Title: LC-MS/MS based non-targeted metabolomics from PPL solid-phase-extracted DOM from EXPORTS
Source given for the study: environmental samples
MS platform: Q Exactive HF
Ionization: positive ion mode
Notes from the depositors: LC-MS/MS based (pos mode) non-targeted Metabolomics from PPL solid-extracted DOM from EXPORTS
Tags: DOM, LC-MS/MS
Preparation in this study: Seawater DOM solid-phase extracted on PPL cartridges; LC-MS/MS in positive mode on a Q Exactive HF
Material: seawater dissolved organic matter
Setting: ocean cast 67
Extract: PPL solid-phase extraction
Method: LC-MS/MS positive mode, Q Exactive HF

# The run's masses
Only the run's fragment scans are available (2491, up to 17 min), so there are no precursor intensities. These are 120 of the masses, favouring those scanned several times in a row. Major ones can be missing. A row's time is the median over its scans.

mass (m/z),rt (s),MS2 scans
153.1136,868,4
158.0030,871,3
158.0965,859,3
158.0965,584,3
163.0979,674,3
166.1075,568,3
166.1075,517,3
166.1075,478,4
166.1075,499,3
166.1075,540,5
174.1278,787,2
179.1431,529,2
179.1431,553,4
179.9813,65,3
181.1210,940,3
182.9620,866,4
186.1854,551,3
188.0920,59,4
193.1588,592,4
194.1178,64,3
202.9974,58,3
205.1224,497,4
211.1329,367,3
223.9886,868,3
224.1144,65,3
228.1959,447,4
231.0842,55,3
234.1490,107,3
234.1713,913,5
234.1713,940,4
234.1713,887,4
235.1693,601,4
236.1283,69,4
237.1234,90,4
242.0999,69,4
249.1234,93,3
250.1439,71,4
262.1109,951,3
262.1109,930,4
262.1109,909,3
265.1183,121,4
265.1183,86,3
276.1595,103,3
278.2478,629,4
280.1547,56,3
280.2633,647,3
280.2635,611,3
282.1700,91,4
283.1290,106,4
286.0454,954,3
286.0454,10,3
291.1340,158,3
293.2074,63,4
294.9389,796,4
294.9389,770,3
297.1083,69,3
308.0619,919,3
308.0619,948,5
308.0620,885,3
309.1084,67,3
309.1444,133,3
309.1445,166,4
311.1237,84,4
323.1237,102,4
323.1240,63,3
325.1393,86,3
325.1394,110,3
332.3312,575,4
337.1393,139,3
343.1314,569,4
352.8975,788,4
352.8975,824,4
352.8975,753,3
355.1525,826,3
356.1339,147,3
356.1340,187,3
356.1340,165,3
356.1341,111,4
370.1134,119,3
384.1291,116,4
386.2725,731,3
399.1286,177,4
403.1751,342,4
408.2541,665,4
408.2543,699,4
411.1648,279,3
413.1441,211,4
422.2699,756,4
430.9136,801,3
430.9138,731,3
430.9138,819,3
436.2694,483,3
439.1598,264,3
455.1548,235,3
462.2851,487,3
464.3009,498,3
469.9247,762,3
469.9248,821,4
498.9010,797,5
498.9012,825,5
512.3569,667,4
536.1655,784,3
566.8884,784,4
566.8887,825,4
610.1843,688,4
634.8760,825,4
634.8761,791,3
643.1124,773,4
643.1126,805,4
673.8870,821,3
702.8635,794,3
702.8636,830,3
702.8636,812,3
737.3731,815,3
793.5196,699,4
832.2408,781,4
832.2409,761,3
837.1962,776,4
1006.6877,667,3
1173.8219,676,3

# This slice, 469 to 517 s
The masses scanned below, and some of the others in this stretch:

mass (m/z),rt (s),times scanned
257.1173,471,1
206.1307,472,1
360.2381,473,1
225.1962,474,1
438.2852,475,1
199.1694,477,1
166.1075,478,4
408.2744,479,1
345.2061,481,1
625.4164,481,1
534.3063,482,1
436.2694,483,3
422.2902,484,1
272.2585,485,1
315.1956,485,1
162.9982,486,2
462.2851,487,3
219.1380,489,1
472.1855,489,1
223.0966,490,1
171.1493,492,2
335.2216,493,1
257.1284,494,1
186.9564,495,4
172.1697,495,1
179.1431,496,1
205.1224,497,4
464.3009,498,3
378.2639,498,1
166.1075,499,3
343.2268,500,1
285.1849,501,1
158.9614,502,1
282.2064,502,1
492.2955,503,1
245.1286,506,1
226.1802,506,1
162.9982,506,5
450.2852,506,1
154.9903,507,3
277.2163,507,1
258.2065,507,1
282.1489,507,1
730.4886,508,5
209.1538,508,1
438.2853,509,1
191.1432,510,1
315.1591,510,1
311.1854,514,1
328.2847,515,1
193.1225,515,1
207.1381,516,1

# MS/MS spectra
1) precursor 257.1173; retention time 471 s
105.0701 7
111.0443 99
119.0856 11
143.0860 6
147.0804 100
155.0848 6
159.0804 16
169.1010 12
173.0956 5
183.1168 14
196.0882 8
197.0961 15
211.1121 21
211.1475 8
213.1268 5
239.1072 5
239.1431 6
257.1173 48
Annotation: The ion is C16H17O3+.
Annotated peaks: 105.0701 = C8H9+; 111.0443 = C6H7O2+; 119.0856 = C9H11+; 143.0860 = C11H11+; 147.0804 = C10H11O+; 159.0804 = C11H11O+ (C5H6O2 lost); 169.1010 = C13H13+ (C3H4O3 lost); 173.0956 = C12H13O+ (C4H4O2 lost); 183.1168 = C14H15+ (C2H2O3 lost); 197.0961 = C14H13O+ (C2H4O2 lost); 211.1121 = C15H15O+ (CH2O2 lost); 239.1072 = C16H15O2+ (H2O lost); 257.1173 = C16H17O3+ (precursor)

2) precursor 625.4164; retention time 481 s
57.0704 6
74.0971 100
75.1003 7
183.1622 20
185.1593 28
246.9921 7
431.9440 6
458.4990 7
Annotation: Small ions: 74.0971 C4H12N+, 57.0704 C4H9+.

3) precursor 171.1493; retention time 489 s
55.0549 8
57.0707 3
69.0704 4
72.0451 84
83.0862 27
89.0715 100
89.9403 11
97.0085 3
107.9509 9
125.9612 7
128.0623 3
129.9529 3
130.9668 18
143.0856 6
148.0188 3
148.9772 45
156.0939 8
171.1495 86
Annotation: Likely formula C9H18N2O ([M+H]+, ion C9H19N2O+).
Annotated peaks: 55.0549 = C4H7+; 69.0704 = C5H9+; 72.0451 = C3H6NO+ (C6H13N lost); 83.0862 = C6H11+ (C3H8N2O lost); 89.0715 = C3H9N2O+ (C6H10 lost); 171.1495 = C9H19N2O+ (precursor)
Chance of each structure for C9H18N2O [M+H]+: 3-Cyclohexyl-1,1-dimethylurea, CN(C)C(=O)NC1CCCCC1, p=49%; something else, p=51%

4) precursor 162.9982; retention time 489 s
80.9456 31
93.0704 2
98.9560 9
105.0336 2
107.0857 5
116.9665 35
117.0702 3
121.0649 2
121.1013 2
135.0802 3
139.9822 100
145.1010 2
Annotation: Reads as inorganic or metal-containing ion.

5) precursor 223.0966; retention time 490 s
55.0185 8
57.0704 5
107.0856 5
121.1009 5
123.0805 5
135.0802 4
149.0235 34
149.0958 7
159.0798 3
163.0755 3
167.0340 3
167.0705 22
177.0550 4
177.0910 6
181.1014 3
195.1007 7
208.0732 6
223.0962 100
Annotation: Likely formula C12H14O4 ([M+H]+, ion C12H15O4+).
Annotated peaks: 55.0185 = C3H3O+; 57.0704 = C4H9+; 107.0856 = C8H11+; 121.1009 = C9H13+; 123.0805 = C8H11O+; 135.0802 = C9H11O+ (C3H4O3 lost); 149.0235 = C8H5O3+ (C4H10O lost); 149.0958 = C10H13O+ (C2H2O3 lost); 163.0755 = C10H11O2+ (C2H4O2 lost); 167.0340 = C8H7O4+ (C4H8 lost); 167.0705 = C9H11O3+ (C3H4O lost); 177.0550 = C10H9O3+ (C2H6O lost); 177.0910 = C11H13O2+ (CH2O2 lost); 208.0732 = C11H12O4+•; 223.0962 = C12H15O4+ (precursor)

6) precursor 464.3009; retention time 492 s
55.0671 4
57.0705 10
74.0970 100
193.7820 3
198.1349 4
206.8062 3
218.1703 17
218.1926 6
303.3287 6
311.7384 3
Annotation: Best ion formula, uncertain: C26H42NO6+. A better scan would help confirm this.
Annotated peaks: 57.0705 = C4H9+; 74.0970 = C4H12N+

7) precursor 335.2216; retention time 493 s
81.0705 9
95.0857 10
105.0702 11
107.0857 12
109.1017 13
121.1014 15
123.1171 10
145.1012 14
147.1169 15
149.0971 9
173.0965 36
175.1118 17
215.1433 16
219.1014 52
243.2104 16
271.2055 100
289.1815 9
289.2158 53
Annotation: Likely formula C20H30O4 ([M+H]+, ion C20H31O4+).
Annotated peaks: 81.0705 = C6H9+; 95.0857 = C7H11+; 105.0702 = C8H9+; 107.0857 = C8H11+; 109.1017 = C8H13+; 121.1014 = C9H13+; 123.1171 = C9H15+; 145.1012 = C11H13+; 147.1169 = C11H15+; 149.0971 = C10H13O+; 173.0965 = C12H13O+; 175.1118 = C12H15O+; 215.1433 = C15H19O+; 219.1014 = C13H15O3+; 271.2055 = C19H27O+ (CH2O2 + H2O lost); 289.1815 = C18H25O3+ (C2H6O lost)

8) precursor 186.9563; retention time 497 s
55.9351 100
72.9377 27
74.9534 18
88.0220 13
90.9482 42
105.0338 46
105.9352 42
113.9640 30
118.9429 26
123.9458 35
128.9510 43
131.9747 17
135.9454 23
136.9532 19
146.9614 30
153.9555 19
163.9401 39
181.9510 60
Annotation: Reads as inorganic or metal-containing ion.

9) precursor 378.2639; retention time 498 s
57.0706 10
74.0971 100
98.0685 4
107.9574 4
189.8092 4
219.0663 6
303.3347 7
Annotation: The ion is C22H36NO4+.
Annotated peaks: 57.0706 = C4H9+; 74.0971 = C4H12N+
Chance of each structure for C22H35NO4 [M+H]+: p-nitrophenyl palmitate, CCCCCCCCCCCCCCCC(=O)Oc1ccc([N+](=O)[O-])cc1, p=8%; pentadecyl 4-nitrobenzoate, CCCCCCCCCCCCCCCOC(=O)c1ccc([N+](=O)[O-])cc1, p=3%; something else, p=89%

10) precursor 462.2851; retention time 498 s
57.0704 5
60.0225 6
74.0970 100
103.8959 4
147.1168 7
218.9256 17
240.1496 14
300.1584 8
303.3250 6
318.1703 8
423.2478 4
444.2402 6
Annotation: Best ion formula, uncertain: C26H40NO6+. A better scan would help confirm this.
Annotated peaks: 57.0704 = C4H9+; 74.0970 = C4H12N+; 147.1168 = C11H15+; 318.1703 = C18H24NO4+

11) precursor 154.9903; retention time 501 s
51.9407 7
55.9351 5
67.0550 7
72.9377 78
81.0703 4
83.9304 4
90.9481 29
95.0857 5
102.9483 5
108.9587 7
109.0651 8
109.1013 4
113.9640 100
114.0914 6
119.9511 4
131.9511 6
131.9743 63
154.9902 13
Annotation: Reads as inorganic or metal-containing ion.

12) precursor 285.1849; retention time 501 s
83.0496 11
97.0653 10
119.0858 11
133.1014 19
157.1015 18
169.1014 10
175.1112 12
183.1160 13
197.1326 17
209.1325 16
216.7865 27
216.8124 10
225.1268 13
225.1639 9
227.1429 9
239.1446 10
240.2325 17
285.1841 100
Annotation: The ion is C19H25O2+.
Annotated peaks: 83.0496 = C5H7O+; 97.0653 = C6H9O+; 119.0858 = C9H11+; 133.1014 = C10H13+; 157.1015 = C12H13+; 169.1014 = C13H13+; 197.1326 = C15H17+ (C4H8O2 lost); 209.1325 = C16H17+ (C3H8O2 lost); 225.1639 = C17H21+ (C2H4O2 lost); 227.1429 = C16H19O+ (C3H6O lost); 239.1446 = C17H19O+ (C2H6O lost); 285.1841 = C19H25O2+ (precursor)
Chance of each structure: Androsta-4,6-diene-3,17-dione, CC12CCC3C(C=CC4=CC(=O)CCC43C)C1CCC2=O as [M+H]+, p=25%; 6beta-hydroxyandrost-4-ene-3,17-dione, CC12CCC3C(CC(O)C4=CC(=O)CCC43C)C1CCC2=O as [M+H-H2O]+, p=4%; CC12CCC3C4(C)CCC(=O)C=C4CCC3(O)C1CCC2=O as [M+H-H2O]+, p=3%; something else, p=68%

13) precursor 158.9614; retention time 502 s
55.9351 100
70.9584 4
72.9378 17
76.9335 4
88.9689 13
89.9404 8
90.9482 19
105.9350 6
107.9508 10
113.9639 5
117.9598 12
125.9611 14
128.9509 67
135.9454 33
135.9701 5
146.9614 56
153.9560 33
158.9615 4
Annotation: Reads as salt cluster ion.

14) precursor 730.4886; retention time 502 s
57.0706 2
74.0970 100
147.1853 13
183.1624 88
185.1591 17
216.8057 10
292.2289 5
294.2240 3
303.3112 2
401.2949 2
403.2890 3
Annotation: Small ions: 74.0970 C4H12N+. Tentative formulas, best first: C42H68NO9+, score 0.42.

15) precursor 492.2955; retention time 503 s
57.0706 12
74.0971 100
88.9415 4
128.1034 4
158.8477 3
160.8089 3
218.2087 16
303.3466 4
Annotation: Small ions: 74.0971 C4H12N+. Tentative formulas, best first: C27H42NO7+, score 0.14.

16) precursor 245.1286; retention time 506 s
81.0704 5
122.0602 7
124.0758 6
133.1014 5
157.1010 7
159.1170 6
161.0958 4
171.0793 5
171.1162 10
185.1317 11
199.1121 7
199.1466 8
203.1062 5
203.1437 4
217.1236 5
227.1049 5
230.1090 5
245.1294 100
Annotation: Best ion formula, uncertain: C14H17N2O2+.

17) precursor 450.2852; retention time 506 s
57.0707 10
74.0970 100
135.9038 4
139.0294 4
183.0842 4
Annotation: Best ion formula, uncertain: C25H40NO6+. A better scan would help confirm this.
Annotated peaks: 57.0707 = C4H9+

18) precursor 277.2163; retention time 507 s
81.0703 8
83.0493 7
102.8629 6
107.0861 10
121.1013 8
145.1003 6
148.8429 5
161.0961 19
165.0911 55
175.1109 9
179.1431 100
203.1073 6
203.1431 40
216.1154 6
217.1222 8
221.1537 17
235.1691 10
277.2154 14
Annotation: The ion is C18H29O2+.
Annotated peaks: 81.0703 = C6H9+; 83.0493 = C5H7O+; 107.0861 = C8H11+; 121.1013 = C9H13+; 161.0961 = C11H13O+; 165.0911 = C10H13O2+; 179.1431 = C12H19O+ (C6H10O lost); 203.1431 = C14H19O+ (C4H10O lost); 221.1537 = C14H21O2+ (C4H8 lost); 235.1691 = C15H23O2+ (C3H6 lost); 277.2154 = C18H29O2+ (precursor)

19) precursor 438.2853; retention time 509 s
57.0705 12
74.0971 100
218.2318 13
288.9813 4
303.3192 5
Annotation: Best ion formula, uncertain: C24H40NO6+. A better scan would help confirm this.
Annotated peaks: 57.0705 = C4H9+; 74.0971 = C4H12N+

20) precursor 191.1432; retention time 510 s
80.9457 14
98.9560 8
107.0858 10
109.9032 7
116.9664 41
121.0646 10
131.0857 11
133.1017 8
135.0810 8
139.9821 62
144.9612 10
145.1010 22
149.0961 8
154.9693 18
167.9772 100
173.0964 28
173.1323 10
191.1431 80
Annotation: The ion is C13H19O+. A better scan would help confirm this. Some main peaks are unassigned, so the spectrum may be mixed.

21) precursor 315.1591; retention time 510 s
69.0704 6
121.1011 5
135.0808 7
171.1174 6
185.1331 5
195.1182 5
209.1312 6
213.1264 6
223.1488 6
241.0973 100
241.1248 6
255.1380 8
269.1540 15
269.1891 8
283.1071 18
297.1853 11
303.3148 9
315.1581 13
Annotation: Likely formula C19H22O4 ([M+H]+, ion C19H23O4+). Some main peaks are unassigned, so the spectrum may be mixed.

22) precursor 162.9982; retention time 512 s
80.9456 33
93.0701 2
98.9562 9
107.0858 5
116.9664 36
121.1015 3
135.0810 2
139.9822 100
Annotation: Reads as inorganic or metal-containing ion.

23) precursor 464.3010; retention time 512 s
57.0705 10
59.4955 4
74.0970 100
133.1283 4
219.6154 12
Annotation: Best ion formula, uncertain: C26H42NO6+. A better scan would help confirm this.
Annotated peaks: 57.0705 = C4H9+; 74.0970 = C4H12N+

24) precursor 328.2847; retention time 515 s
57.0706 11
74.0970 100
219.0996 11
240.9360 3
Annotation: The ion is C19H38NO3+.
Annotated peaks: 57.0706 = C4H9+; 74.0970 = C4H12N+

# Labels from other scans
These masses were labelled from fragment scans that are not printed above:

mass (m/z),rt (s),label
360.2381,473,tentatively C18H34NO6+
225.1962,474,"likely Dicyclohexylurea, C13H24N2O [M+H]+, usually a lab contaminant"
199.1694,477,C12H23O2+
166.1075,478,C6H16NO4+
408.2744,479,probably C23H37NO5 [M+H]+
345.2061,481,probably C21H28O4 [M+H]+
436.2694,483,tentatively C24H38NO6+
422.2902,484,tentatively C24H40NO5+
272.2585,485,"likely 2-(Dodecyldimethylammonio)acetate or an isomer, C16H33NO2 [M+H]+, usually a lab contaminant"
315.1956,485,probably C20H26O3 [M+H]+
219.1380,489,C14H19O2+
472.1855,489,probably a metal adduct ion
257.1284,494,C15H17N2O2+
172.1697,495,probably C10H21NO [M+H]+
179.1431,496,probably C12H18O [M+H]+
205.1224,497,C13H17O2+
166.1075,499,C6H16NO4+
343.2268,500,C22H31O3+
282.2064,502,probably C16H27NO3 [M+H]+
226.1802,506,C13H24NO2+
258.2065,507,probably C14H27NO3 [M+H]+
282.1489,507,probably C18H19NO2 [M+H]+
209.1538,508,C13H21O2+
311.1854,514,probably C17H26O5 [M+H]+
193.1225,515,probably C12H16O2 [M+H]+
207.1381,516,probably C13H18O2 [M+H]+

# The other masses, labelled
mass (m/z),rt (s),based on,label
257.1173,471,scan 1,C16H17O3+
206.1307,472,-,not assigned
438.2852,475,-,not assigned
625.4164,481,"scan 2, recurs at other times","not assigned (perhaps background, or a peak's tail)"
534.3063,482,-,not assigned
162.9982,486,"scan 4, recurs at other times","probably an inorganic or metal-containing ion (perhaps background, or a peak's tail)"
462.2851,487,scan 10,tentatively C26H40NO6+
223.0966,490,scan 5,probably C12H14O4 [M+H]+
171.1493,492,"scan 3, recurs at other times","probably C9H18N2O [M+H]+ (perhaps background, or a peak's tail)"
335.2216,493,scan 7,probably C20H30O4 [M+H]+
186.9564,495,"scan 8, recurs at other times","probably an inorganic or metal-containing ion (perhaps background, or a peak's tail)"
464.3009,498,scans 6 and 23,tentatively C26H42NO6+
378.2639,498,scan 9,C22H36NO4+
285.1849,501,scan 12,C19H25O2+
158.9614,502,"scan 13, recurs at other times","probably a salt cluster ion (perhaps background, or a peak's tail)"
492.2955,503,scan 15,not assigned
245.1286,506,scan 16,tentatively C14H17N2O2+
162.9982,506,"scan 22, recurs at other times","probably an inorganic or metal-containing ion (perhaps background, or a peak's tail)"
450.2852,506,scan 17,tentatively C25H40NO6+
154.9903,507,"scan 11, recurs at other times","probably an inorganic or metal-containing ion (perhaps background, or a peak's tail)"
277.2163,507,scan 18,C18H29O2+
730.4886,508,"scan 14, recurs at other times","not assigned (perhaps background, or a peak's tail)"
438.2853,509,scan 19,tentatively C24H40NO6+
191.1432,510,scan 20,probably C13H19O+ (the spectrum may be mixed)
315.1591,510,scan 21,probably C19H22O4 [M+H]+ (the spectrum may be mixed)
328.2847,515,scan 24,C19H38NO3+